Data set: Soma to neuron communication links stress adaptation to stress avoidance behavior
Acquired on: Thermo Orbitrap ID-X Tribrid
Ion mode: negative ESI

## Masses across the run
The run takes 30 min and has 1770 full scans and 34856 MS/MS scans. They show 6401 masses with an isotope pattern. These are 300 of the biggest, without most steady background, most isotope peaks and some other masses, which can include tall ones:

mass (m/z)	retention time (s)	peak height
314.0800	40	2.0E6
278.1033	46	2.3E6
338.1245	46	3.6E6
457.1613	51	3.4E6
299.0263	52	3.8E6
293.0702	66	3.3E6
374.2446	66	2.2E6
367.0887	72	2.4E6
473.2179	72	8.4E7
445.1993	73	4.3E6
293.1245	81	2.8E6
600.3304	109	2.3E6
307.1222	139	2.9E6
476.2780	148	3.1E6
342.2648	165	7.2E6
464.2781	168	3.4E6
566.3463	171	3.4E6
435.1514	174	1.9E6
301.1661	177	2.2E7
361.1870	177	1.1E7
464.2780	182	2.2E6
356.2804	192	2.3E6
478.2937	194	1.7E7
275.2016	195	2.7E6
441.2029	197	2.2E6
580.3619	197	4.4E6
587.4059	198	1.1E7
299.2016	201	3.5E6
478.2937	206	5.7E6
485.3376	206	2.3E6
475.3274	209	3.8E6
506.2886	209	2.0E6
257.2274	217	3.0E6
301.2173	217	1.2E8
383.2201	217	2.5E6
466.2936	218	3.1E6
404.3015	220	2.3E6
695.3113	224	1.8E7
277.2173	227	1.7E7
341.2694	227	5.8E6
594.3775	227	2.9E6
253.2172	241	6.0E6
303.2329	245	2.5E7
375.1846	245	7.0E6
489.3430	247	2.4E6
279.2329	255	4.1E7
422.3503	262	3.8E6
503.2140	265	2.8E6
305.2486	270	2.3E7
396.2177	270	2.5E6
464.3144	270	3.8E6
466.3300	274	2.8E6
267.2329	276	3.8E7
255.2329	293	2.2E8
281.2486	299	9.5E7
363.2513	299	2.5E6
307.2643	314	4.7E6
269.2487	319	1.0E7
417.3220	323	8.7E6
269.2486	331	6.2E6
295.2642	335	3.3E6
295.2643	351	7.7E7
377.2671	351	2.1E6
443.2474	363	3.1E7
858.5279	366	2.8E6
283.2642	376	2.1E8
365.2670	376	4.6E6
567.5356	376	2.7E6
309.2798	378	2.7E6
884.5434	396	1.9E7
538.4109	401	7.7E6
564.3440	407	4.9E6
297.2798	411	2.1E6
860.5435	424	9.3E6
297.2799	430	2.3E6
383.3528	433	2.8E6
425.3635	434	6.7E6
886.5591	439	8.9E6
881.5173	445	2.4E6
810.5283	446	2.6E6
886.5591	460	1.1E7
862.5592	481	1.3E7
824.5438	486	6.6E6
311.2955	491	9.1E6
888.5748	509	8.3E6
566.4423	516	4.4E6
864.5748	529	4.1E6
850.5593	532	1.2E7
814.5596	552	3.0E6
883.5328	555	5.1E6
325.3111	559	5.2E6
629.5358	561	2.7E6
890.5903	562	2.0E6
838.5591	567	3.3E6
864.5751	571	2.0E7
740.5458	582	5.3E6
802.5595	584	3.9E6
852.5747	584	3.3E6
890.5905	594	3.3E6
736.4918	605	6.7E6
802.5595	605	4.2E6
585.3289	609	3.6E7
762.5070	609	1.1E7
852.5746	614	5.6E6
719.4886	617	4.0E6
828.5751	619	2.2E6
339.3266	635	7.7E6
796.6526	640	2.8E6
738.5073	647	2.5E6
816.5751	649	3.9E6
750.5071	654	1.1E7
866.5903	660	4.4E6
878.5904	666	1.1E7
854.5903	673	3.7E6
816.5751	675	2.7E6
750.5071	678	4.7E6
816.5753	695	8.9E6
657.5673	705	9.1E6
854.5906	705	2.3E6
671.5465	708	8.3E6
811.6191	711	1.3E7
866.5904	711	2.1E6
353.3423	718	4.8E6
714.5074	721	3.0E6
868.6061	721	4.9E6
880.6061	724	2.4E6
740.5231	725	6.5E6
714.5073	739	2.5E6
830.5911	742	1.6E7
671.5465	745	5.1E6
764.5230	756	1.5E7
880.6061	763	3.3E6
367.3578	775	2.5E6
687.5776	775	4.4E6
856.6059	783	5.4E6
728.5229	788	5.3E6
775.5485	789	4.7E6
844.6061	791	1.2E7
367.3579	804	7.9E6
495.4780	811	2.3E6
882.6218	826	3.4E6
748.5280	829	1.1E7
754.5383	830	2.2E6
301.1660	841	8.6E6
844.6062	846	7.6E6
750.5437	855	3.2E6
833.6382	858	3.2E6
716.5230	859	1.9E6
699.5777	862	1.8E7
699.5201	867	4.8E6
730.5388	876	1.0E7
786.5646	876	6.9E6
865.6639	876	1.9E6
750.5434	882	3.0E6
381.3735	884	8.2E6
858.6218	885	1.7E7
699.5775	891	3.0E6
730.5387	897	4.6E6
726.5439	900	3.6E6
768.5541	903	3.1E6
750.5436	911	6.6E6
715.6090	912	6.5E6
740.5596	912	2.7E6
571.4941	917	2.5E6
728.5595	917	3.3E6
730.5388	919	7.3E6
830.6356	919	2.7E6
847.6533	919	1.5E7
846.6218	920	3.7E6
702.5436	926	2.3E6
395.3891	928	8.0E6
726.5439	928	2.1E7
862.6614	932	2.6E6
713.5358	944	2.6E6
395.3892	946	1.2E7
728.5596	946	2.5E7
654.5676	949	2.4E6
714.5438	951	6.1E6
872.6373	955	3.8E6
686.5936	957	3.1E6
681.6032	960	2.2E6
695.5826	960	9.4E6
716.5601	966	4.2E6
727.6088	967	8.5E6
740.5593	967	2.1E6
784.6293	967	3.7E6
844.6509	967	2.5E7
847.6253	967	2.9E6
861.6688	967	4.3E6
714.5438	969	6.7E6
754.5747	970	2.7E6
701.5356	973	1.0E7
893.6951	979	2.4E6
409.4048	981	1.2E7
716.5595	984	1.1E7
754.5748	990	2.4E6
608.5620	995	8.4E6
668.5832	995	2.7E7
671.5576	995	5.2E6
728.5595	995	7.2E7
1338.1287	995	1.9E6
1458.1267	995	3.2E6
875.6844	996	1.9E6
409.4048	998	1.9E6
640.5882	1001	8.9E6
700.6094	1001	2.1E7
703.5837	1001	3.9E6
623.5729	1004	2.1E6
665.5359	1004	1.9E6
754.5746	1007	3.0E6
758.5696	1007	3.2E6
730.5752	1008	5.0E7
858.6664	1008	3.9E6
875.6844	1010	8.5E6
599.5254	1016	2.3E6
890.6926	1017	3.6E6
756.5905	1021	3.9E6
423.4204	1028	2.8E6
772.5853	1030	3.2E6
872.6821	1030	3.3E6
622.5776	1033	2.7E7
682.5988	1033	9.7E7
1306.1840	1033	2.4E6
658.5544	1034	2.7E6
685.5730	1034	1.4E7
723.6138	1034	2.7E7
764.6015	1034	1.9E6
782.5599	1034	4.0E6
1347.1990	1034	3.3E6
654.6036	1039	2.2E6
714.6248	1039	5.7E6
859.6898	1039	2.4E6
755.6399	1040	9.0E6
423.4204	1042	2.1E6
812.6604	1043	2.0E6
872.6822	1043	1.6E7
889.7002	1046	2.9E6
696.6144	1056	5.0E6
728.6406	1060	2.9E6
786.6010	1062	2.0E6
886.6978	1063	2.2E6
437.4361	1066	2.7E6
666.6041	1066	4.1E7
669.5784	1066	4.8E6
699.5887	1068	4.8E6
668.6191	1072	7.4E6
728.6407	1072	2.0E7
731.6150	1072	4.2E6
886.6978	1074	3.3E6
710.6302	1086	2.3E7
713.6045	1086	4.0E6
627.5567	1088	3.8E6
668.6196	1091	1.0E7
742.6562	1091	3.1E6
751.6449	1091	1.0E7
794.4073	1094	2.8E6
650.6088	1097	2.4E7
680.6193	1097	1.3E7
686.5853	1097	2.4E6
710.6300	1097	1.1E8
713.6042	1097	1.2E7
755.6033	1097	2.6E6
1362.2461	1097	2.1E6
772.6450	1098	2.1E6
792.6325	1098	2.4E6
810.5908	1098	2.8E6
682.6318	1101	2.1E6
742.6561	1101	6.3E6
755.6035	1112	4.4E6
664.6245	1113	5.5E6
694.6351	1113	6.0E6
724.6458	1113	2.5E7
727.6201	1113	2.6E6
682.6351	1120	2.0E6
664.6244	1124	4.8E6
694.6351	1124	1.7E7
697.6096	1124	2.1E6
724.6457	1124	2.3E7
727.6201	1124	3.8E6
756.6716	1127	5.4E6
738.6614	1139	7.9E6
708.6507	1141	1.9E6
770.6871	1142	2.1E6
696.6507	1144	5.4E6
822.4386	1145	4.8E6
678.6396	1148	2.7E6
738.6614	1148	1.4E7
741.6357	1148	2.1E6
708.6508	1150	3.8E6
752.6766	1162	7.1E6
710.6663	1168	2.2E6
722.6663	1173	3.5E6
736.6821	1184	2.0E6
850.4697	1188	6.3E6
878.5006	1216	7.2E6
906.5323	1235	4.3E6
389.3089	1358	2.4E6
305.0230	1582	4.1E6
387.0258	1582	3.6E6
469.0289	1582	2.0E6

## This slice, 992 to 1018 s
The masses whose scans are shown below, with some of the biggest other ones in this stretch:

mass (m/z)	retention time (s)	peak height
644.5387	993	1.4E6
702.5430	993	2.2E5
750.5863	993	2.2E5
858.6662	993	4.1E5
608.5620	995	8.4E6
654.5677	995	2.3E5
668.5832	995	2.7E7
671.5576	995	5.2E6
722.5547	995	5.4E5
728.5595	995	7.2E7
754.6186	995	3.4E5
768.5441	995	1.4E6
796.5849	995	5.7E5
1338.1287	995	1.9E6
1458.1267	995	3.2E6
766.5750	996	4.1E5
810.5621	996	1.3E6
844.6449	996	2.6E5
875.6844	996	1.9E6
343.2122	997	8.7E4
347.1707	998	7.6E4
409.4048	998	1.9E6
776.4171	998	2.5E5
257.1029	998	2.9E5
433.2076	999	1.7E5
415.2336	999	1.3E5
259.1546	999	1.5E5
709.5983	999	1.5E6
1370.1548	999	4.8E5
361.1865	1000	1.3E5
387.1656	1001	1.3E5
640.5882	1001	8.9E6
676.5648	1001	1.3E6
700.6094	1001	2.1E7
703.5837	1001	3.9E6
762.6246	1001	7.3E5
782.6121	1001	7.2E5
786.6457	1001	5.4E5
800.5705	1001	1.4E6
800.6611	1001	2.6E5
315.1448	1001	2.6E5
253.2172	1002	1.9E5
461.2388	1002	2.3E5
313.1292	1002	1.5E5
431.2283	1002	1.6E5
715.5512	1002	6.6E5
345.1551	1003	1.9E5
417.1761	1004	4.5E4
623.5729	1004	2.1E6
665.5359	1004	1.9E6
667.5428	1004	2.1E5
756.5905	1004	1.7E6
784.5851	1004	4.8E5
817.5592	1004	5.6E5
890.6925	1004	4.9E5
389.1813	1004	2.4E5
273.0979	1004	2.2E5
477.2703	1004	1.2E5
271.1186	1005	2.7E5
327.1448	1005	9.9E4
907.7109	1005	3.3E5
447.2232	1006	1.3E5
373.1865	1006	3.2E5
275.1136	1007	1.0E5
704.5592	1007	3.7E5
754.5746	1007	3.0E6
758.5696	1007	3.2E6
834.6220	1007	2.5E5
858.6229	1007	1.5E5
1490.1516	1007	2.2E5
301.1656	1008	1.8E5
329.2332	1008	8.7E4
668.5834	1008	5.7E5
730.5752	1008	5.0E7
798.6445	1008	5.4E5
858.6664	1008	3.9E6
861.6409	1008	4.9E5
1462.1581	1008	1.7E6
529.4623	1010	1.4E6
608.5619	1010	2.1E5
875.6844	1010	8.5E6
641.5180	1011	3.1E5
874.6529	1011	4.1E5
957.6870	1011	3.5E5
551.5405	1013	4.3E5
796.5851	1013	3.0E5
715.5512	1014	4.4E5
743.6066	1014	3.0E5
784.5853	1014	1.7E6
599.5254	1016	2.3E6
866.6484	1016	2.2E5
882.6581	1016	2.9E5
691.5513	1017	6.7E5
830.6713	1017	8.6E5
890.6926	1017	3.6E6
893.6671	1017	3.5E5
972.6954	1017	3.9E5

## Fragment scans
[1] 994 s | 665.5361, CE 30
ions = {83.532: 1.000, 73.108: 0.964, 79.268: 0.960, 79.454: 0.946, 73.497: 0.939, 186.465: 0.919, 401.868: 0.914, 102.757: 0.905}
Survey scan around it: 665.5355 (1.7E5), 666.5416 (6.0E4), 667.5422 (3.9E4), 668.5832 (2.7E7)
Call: Reads as inorganic or metal-containing ion. A better scan would help confirm this.

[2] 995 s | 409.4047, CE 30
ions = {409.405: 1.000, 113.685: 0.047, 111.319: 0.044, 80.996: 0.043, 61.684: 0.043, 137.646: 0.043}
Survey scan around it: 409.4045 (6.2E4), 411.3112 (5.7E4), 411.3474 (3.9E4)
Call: The ion is C27H53O2-. A better scan would help confirm this.

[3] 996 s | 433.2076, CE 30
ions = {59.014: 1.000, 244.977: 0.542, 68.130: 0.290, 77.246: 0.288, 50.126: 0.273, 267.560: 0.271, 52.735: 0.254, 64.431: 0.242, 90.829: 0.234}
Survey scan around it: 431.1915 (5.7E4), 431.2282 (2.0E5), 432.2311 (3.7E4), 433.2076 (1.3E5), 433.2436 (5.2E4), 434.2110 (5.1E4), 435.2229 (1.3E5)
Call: Best ion formula, uncertain: C20H33O10-. A better scan would help confirm this. Much of the strong signal is not assigned to this ion.

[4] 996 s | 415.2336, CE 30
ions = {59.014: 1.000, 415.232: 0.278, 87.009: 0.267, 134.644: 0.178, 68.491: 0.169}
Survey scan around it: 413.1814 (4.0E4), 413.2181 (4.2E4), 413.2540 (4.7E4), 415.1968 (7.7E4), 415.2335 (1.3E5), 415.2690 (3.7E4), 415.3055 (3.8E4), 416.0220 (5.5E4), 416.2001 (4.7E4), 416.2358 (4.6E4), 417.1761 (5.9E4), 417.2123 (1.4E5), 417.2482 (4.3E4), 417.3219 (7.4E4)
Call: The ion is C21H35O8-. The spectrum may be mixed.
Peak formulas, by exact mass: 415.232 C21H35O8- precursor; 87.009 C3H3O3-; 59.014 C2H3O2-

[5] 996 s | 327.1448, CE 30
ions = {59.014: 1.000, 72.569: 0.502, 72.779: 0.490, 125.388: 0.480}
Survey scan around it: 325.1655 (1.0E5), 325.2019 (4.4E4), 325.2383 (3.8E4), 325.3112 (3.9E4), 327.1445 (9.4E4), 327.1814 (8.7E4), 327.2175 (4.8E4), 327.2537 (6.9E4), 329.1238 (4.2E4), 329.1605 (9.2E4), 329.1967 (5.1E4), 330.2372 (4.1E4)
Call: The ion is C16H23O7-. A better scan would help confirm this. The spectrum may be mixed.

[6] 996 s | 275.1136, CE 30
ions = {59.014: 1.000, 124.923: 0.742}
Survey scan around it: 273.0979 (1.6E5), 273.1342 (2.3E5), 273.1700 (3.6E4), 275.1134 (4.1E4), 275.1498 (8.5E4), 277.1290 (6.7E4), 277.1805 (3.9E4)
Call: Best ion formula, uncertain: C12H19O7-. A better scan would help confirm this. The spectrum may be mixed.
Peak formulas, by exact mass: 59.014 C2H3O2-

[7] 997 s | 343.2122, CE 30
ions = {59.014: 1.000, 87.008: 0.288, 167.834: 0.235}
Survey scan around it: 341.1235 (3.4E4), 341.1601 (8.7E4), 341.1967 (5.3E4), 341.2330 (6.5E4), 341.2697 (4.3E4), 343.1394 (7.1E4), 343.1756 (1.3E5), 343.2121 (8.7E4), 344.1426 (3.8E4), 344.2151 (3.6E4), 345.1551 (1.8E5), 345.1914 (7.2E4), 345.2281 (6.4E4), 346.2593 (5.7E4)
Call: The ion is C18H31O6-.
Peak formulas, by exact mass: 87.008 C3H3O3-; 59.014 C2H3O2-

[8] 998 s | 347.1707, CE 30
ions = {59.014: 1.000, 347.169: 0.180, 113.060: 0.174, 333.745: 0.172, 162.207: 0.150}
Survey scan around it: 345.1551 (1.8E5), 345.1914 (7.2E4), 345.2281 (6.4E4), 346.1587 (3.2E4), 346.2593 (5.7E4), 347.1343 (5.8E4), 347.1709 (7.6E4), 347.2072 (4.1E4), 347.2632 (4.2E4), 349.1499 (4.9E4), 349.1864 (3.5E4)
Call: The ion is C16H27O8-.
Peak formulas, by exact mass: 347.169 C16H27O8- precursor; 113.060 C6H9O2-; 59.014 C2H3O2-

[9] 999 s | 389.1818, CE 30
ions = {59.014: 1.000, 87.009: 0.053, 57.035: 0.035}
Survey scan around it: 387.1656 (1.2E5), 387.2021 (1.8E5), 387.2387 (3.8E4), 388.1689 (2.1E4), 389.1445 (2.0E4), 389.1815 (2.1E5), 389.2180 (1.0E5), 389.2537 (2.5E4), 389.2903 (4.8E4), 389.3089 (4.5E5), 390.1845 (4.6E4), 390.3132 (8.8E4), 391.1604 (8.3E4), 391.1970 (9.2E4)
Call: The ion is C18H29O9-.
Peak formulas, by exact mass: 87.009 C3H3O3-; 59.014 C2H3O2-

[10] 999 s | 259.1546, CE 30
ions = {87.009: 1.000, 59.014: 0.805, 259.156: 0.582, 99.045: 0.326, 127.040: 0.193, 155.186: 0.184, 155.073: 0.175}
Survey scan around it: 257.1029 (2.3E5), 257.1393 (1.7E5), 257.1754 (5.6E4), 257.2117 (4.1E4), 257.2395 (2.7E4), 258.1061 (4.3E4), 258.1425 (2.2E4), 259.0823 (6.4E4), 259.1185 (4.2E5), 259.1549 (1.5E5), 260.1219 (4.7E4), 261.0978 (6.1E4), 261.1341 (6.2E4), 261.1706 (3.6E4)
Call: The ion is C13H23O5-.
Peak formulas, by exact mass: 259.156 C13H23O5- precursor; 127.040 C6H7O3-; 99.045 C5H7O2-; 87.009 C3H3O3-; 59.014 C2H3O2-

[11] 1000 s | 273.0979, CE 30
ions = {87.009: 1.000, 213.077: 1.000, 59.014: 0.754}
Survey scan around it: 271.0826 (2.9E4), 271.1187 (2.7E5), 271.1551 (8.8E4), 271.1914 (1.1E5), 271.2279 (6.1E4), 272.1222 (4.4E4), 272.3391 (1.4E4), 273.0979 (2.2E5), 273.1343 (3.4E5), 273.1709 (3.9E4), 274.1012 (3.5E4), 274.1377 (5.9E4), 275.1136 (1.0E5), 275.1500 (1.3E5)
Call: The ion is C12H17O7-.
Peak formulas, by exact mass: 213.077 C10H13O5- (C2H4O2 lost); 87.009 C3H3O3-; 59.014 C2H3O2-

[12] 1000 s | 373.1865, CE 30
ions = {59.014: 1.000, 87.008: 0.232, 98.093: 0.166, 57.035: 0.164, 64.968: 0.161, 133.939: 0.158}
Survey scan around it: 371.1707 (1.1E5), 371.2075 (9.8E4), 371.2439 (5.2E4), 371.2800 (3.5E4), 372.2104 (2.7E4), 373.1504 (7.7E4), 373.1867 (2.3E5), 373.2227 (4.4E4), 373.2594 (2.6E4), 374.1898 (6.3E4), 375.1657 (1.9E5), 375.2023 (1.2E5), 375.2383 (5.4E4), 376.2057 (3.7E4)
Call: The ion is C18H29O8-.
Peak formulas, by exact mass: 87.008 C3H3O3-; 59.014 C2H3O2-; 57.035 C3H5O-

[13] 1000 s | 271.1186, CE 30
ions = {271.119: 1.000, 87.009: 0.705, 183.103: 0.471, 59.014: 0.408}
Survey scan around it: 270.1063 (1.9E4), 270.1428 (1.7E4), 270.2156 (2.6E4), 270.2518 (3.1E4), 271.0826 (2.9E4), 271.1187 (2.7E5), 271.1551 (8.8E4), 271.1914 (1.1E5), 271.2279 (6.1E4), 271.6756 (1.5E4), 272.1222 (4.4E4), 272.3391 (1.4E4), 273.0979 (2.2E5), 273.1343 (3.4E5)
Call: The ion is C13H19O6-.
Peak formulas, by exact mass: 271.119 C13H19O6- precursor; 183.103 C10H15O3- (C3H4O3 lost); 87.009 C3H3O3-; 59.014 C2H3O2-

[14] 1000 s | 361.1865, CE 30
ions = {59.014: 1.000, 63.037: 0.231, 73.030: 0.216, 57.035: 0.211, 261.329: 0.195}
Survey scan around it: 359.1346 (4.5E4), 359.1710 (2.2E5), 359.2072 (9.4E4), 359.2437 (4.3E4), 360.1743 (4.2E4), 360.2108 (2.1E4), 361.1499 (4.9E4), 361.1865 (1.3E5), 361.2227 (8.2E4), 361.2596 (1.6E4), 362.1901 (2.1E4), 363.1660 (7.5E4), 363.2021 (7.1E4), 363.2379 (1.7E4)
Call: The ion is C17H29O8-.
Peak formulas, by exact mass: 73.030 C3H5O2-; 59.014 C2H3O2-; 57.035 C3H5O-

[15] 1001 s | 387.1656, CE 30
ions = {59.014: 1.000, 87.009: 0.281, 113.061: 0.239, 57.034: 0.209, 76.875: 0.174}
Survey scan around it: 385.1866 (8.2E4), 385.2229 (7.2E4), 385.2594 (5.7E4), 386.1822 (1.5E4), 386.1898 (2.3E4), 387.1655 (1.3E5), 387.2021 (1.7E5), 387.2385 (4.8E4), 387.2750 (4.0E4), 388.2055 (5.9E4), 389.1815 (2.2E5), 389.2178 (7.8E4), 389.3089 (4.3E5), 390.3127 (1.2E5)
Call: The ion is C18H27O9-.
Peak formulas, by exact mass: 113.061 C6H9O2-; 87.009 C3H3O3-; 59.014 C2H3O2-; 57.034 C3H5O-

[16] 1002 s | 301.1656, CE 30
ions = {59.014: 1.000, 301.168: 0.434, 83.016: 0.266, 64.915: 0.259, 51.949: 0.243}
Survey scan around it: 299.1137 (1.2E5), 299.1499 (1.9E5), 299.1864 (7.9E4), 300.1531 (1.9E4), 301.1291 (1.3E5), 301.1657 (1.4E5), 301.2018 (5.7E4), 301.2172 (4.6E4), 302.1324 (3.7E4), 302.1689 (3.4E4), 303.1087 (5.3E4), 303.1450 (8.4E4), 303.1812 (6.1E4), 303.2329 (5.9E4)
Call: The ion is C15H25O6-.
Peak formulas, by exact mass: 301.168 C15H25O6- precursor; 59.014 C2H3O2-

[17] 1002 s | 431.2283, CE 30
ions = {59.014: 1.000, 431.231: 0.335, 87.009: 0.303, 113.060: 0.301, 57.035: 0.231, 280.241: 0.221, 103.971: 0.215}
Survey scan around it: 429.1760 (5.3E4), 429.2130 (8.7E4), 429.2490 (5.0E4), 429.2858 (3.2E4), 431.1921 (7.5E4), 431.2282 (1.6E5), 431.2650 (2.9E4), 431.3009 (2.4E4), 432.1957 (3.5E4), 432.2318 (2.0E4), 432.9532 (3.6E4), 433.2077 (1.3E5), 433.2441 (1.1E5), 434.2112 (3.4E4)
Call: The ion is C21H35O9-.
Peak formulas, by exact mass: 431.231 C21H35O9- precursor; 113.060 C6H9O2-; 87.009 C3H3O3-; 59.014 C2H3O2-; 57.035 C3H5O-

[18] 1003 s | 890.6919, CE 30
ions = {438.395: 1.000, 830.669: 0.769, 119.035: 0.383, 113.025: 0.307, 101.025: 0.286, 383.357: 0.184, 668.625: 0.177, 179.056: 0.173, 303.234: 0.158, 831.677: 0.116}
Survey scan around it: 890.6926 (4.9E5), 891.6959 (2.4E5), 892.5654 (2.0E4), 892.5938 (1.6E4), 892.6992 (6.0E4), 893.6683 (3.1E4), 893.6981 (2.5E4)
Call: Likely formula C47H93NO10 ([M+CH3COO]-, ion C49H96NO12-).
Peak formulas, by exact mass: 438.395 C27H52NO3-; 179.056 C6H11O6-; 119.035 C4H7O4-; 113.025 C5H5O3-; 101.025 C4H5O3-

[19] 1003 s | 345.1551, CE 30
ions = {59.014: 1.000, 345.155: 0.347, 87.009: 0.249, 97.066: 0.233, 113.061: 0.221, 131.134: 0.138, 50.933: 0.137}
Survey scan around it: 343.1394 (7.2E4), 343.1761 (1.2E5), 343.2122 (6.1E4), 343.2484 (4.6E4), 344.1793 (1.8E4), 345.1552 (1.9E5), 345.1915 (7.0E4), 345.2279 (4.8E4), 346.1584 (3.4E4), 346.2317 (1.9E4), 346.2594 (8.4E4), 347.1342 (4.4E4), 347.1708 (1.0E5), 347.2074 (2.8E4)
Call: The ion is C16H25O8-.
Peak formulas, by exact mass: 345.155 C16H25O8- precursor; 113.061 C6H9O2-; 97.066 C6H9O-; 87.009 C3H3O3-; 59.014 C2H3O2-

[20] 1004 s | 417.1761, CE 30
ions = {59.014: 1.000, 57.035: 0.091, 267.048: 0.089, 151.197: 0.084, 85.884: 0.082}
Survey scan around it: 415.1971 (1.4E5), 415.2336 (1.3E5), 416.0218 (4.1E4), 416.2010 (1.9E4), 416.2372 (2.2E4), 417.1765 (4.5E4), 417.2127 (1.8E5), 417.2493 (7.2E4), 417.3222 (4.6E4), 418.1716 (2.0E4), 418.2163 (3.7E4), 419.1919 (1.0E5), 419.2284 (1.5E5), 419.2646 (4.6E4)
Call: The ion is C19H29O10-.
Peak formulas, by exact mass: 59.014 C2H3O2-; 57.035 C3H5O-

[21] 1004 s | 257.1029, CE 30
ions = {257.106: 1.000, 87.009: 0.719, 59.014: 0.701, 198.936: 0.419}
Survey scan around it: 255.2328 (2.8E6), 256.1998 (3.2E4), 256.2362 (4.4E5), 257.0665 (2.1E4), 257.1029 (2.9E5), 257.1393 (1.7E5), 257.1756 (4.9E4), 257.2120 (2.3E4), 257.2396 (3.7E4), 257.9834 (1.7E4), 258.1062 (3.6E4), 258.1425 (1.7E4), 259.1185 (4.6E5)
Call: The ion is C12H17O6-.
Peak formulas, by exact mass: 257.106 C12H17O6- precursor; 87.009 C3H3O3-; 59.014 C2H3O2-

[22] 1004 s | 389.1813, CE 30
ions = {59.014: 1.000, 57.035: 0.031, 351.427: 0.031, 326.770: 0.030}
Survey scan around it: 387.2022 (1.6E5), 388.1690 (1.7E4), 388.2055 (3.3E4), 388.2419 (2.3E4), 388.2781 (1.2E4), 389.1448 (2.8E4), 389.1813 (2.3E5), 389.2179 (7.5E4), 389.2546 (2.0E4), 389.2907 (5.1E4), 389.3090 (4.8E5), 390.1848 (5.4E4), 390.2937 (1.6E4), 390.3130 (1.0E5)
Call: The ion is C18H29O9-.
Peak formulas, by exact mass: 59.014 C2H3O2-

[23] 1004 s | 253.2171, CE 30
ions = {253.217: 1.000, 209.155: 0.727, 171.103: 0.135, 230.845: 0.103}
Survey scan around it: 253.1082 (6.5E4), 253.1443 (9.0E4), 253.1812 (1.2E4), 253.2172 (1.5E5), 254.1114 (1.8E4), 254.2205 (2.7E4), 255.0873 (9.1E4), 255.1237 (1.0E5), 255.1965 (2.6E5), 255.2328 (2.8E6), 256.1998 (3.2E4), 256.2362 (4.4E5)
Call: The ion is C16H29O2-. May be an in-source fragment.
Peak formulas, by exact mass: 253.217 C16H29O2- precursor; 209.155 C13H21O2- (C3H8 lost)

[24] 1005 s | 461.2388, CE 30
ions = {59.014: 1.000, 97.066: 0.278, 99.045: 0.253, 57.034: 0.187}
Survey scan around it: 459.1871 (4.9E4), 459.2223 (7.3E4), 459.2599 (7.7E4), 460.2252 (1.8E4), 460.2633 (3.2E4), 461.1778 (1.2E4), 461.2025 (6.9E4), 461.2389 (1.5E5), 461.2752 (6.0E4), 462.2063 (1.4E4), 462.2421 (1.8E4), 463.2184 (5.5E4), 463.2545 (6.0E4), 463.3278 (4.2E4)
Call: The ion is C22H37O10-.
Peak formulas, by exact mass: 99.045 C5H7O2-; 97.066 C6H9O-; 59.014 C2H3O2-; 57.034 C3H5O-

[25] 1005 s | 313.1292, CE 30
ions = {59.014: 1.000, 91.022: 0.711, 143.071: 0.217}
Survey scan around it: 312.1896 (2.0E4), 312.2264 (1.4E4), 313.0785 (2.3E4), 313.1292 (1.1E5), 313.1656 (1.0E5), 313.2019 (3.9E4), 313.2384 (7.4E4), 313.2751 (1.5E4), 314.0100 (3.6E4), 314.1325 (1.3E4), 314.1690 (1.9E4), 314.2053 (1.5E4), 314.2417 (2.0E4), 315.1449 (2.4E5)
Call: The ion is C15H21O7-. Another ion of the same compound would help confirm this.
Peak formulas, by exact mass: 143.071 C7H11O3-; 59.014 C2H3O2-

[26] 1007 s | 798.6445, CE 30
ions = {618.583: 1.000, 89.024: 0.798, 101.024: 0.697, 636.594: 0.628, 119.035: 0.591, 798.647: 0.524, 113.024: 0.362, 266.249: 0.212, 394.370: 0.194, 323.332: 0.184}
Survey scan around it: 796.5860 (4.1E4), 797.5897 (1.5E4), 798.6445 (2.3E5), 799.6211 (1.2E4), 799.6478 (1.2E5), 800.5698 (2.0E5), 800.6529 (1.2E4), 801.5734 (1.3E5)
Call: Lipid HexCer 40:1;O3 (C46H89NO9, [M-H]-); chains and positions are not fixed.
Peak formulas, by exact mass: 798.647 C46H88NO9- precursor; 636.594 C40H78NO4-; 618.583 C40H76NO3-; 394.370 C25H48NO2-; 323.332 C22H43O-; 266.249 C17H32NO-; 119.035 C4H7O4-; 113.024 C5H5O3-; 101.024 C4H5O3-; 89.024 C3H5O3-

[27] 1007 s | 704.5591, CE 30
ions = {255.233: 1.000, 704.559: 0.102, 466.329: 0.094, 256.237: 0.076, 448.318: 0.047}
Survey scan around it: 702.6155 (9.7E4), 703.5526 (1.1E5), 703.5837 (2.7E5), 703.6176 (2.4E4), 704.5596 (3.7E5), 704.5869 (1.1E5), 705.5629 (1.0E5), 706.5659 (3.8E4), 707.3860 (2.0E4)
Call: Likely formula C39H80NO7P ([M-H]-, ion C39H79NO7P-). Class: Glycerophospholipids.
Peak formulas, by exact mass: 704.559 C39H79NO7P- precursor; 466.329 C23H49NO6P-; 255.233 C16H31O2-

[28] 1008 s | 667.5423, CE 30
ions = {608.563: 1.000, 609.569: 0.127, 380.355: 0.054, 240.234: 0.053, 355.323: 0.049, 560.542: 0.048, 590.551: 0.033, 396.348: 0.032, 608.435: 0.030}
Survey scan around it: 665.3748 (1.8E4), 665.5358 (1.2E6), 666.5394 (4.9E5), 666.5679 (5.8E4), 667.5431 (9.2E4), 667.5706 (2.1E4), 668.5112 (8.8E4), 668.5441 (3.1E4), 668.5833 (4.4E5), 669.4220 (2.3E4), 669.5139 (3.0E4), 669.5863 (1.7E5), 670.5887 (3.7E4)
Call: Reads as inorganic or metal-containing ion.

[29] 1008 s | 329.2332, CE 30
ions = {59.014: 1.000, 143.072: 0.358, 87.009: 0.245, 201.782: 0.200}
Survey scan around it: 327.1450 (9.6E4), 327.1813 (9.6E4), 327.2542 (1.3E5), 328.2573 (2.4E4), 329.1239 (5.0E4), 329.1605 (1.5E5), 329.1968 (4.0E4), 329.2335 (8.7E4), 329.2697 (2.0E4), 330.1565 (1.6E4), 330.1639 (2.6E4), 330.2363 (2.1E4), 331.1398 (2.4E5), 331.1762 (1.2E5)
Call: Best ion formula, uncertain: C18H33O5-. The spectrum may be mixed.
Peak formulas, by exact mass: 143.072 C7H11O3-; 87.009 C3H3O3-; 59.014 C2H3O2-

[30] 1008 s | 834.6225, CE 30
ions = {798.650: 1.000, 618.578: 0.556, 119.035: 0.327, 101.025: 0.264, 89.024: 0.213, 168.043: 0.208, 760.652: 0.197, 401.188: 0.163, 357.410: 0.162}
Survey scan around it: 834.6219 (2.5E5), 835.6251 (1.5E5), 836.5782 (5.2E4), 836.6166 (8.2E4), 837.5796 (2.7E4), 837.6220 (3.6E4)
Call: Appears at about the same time as scan 26, and together they fit one molecule, C46H89NO9, as [M-H]- there and [M+Cl]- here. So this ion is probably C46H89ClNO9-.

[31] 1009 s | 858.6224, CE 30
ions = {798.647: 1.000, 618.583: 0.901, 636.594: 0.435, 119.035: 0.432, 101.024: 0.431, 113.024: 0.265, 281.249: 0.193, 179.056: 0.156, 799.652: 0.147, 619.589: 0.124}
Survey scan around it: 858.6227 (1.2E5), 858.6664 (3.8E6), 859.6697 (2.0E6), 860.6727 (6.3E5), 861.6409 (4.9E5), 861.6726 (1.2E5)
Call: No formula scored well. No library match. The spectrum may be mixed.

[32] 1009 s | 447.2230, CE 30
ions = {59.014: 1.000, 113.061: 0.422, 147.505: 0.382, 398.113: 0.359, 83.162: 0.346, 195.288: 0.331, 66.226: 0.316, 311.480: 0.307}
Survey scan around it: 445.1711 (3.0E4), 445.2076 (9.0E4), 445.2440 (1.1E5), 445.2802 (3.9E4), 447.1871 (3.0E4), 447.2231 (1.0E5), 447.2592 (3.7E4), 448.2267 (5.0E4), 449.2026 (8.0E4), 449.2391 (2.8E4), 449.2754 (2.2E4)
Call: Best ion formula, uncertain: C21H35O10-. Much of the strong signal is not assigned to this ion.

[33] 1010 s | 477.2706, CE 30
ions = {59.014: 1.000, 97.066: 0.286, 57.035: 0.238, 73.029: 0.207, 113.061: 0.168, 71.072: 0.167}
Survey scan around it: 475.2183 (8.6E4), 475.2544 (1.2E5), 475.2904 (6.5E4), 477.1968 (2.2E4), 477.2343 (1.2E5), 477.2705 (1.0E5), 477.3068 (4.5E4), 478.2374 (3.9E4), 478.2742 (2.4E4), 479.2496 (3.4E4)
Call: Best ion formula, uncertain: C23H41O10-. A better scan would help confirm this. The spectrum may be mixed.
Peak formulas, by exact mass: 113.061 C6H9O2-; 97.066 C6H9O-; 73.029 C3H5O2-; 59.014 C2H3O2-; 57.035 C3H5O-

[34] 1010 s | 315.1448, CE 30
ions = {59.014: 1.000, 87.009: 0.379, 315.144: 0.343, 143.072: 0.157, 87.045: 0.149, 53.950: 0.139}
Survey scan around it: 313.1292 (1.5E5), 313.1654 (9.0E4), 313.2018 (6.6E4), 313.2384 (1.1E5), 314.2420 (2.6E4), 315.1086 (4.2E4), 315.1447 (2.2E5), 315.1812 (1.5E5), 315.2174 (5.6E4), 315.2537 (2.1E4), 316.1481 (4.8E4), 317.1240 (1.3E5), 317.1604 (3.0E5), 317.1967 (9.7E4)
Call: The ion is C15H23O7-. A better scan would help confirm this. The spectrum may be mixed.
Peak formulas, by exact mass: 315.144 C15H23O7- precursor; 143.072 C7H11O3-; 87.045 C4H7O2-; 87.009 C3H3O3-; 59.014 C2H3O2-

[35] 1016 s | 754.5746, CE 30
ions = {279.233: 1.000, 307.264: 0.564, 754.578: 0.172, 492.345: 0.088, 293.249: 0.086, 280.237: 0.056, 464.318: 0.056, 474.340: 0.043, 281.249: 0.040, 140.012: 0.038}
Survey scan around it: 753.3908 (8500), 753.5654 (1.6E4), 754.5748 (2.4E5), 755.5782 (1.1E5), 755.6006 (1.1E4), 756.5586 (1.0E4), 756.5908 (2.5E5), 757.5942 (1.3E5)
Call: Likely formula C43H82NO7P ([M-H]-, ion C43H81NO7P-).
Peak formulas, by exact mass: 754.578 C43H81NO7P- precursor; 492.345 C25H51NO6P-; 307.264 C20H35O2-; 293.249 C19H33O2-; 281.249 C18H33O2-; 279.233 C18H31O2-

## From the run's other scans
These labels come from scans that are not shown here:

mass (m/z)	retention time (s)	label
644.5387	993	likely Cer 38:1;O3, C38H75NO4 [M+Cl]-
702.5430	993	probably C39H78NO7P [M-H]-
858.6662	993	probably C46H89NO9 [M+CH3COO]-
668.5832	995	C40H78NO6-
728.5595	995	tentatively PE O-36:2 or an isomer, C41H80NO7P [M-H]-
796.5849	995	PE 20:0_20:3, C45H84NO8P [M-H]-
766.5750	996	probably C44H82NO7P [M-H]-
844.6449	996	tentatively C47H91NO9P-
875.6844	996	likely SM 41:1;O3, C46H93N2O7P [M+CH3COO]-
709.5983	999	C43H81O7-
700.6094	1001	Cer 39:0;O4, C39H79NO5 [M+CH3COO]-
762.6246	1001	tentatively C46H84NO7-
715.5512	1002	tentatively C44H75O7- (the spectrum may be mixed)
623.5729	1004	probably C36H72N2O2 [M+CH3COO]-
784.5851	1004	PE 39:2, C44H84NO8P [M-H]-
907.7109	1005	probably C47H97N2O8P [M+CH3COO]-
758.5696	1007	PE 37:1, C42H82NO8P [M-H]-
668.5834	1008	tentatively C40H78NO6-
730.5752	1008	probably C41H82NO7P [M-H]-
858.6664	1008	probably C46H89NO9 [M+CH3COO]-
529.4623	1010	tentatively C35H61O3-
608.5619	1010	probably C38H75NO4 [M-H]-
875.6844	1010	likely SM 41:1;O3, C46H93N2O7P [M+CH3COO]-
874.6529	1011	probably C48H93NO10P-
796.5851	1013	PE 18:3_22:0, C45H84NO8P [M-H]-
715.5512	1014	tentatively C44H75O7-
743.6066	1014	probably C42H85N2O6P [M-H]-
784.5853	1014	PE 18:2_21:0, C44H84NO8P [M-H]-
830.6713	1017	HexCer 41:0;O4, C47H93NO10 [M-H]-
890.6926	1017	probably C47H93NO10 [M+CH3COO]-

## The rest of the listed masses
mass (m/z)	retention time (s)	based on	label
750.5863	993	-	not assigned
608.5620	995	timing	probably [M-H]- of the molecule that gives 644.5387 (likely Cer 38:1;O3)
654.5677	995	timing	probably [M+HCOO]- of the molecule that gives 644.5387 (likely Cer 38:1;O3)
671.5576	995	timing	probably [M+NO3]- of the molecule that gives 644.5387 (likely Cer 38:1;O3)
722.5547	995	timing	probably [M+CF3COO]- of the molecule that gives 644.5387 (likely Cer 38:1;O3)
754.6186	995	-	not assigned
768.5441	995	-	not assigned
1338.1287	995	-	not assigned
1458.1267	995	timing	probably [2M-H]- of the molecule that gives 728.5595 (tentatively PE O-36:2 or an isomer)
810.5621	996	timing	probably [M-H+CH3COONa]- of the molecule that gives 728.5595 (tentatively PE O-36:2 or an isomer)
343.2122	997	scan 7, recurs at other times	C18H31O6- (perhaps background, or a peak's tail)
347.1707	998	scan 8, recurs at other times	C16H27O8- (perhaps background, or a peak's tail)
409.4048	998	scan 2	probably C27H53O2-
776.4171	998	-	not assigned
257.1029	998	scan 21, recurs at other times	C12H17O6- (perhaps background, or a peak's tail)
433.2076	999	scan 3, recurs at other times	tentatively C20H33O10- (the spectrum may be mixed) (perhaps background, or a peak's tail)
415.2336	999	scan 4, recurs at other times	C21H35O8- (the spectrum may be mixed) (perhaps background, or a peak's tail)
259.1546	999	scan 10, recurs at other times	C13H23O5- (perhaps background, or a peak's tail)
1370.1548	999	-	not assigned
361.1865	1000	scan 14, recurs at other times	C17H29O8- (perhaps background, or a peak's tail)
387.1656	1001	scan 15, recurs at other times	C18H27O9- (perhaps background, or a peak's tail)
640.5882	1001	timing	probably [M-H]- of the molecule that gives 700.6094 (Cer 39:0;O4)
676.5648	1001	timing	probably [M+Cl]- of the molecule that gives 700.6094 (Cer 39:0;O4)
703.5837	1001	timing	probably [M+NO3]- of the molecule that gives 700.6094 (Cer 39:0;O4)
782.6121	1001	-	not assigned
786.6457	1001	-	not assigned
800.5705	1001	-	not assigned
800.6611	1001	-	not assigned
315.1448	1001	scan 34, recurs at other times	probably C15H23O7- (the spectrum may be mixed) (perhaps background, or a peak's tail)
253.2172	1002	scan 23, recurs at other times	C16H29O2- (perhaps background, or a peak's tail)
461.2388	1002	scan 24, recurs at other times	C22H37O10- (perhaps background, or a peak's tail)
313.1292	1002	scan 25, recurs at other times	probably C15H21O7- (perhaps background, or a peak's tail)
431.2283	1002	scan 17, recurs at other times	C21H35O9- (perhaps background, or a peak's tail)
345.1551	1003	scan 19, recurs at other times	C16H25O8- (perhaps background, or a peak's tail)
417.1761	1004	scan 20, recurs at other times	C19H29O10- (perhaps background, or a peak's tail)
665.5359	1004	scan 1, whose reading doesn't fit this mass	not assigned
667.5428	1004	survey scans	probably an isotope peak of 665.5359
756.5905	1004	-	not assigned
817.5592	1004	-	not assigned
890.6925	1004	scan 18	probably C47H93NO10 [M+CH3COO]-
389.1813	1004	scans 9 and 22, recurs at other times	C18H29O9- (perhaps background, or a peak's tail)
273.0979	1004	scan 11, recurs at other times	C12H17O7- (perhaps background, or a peak's tail)
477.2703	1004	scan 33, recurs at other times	tentatively C23H41O10- (the spectrum may be mixed) (perhaps background, or a peak's tail)
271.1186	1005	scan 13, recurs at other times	C13H19O6- (perhaps background, or a peak's tail)
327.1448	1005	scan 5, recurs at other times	probably C16H23O7- (the spectrum may be mixed) (perhaps background, or a peak's tail)
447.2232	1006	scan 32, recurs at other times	tentatively C21H35O10- (the spectrum may be mixed) (perhaps background, or a peak's tail)
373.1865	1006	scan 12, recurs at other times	C18H29O8- (perhaps background, or a peak's tail)
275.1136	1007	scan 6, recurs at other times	tentatively C12H19O7- (the spectrum may be mixed) (perhaps background, or a peak's tail)
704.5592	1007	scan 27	probably C39H80NO7P [M-H]-
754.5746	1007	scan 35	probably C43H82NO7P [M-H]-
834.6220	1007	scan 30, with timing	probably [M+Cl]- of the molecule that gives 798.6445 (HexCer 40:1;O3)
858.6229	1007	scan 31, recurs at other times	not assigned (perhaps background, or a peak's tail)
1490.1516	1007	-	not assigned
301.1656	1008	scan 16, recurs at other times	C15H25O6- (perhaps background, or a peak's tail)
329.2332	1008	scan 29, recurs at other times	tentatively C18H33O5- (the spectrum may be mixed) (perhaps background, or a peak's tail)
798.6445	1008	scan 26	HexCer 40:1;O3, C46H89NO9 [M-H]-
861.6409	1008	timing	probably [M+NO3]- of the molecule that gives 798.6445 (HexCer 40:1;O3)
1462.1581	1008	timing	probably [2M-H]- of the molecule that gives 730.5752 (C41H82NO7P)
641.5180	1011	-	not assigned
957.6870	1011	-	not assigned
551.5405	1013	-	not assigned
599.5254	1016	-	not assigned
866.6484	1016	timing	probably [M+Cl]- of the molecule that gives 830.6713 (HexCer 41:0;O4)
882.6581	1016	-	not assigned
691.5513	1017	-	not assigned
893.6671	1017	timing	probably [M+NO3]- of the molecule that gives 830.6713 (HexCer 41:0;O4)
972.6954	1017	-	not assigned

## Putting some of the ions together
- At 993 s, 5 masses probably come from one molecule, likely Cer 38:1;O3 (C38H75NO4): 644.5387 [M+Cl]-, 608.5620 [M-H]-, 654.5677 [M+HCOO]-, 671.5576 [M+NO3]- and 722.5547 [M+CF3COO]-.
- At 995 s, 3 masses probably come from one molecule, tentatively PE O-36:2 or an isomer (C41H80NO7P): 728.5595 [M-H]-, 810.5621 [M-H+CH3COONa]- and 1458.1267 [2M-H]-.
- At 1001 s, 4 masses probably come from one molecule, Cer 39:0;O4 (C39H79NO5): 700.6094 [M+CH3COO]-, 640.5882 [M-H]-, 676.5648 [M+Cl]- and 703.5837 [M+NO3]-.
- At 1008 s, 3 masses probably come from one molecule, HexCer 40:1;O3 (C46H89NO9): 798.6445 [M-H]-, 834.6220 [M+Cl]- and 861.6409 [M+NO3]-.
- At 1008 s, 2 masses probably come from one molecule, C41H82NO7P: 730.5752 [M-H]- and 1462.1581 [2M-H]-.
- At 1017 s, 3 masses probably come from one molecule, HexCer 41:0;O4 (C47H93NO10): 830.6713 [M-H]-, 866.6484 [M+Cl]- and 893.6671 [M+NO3]-.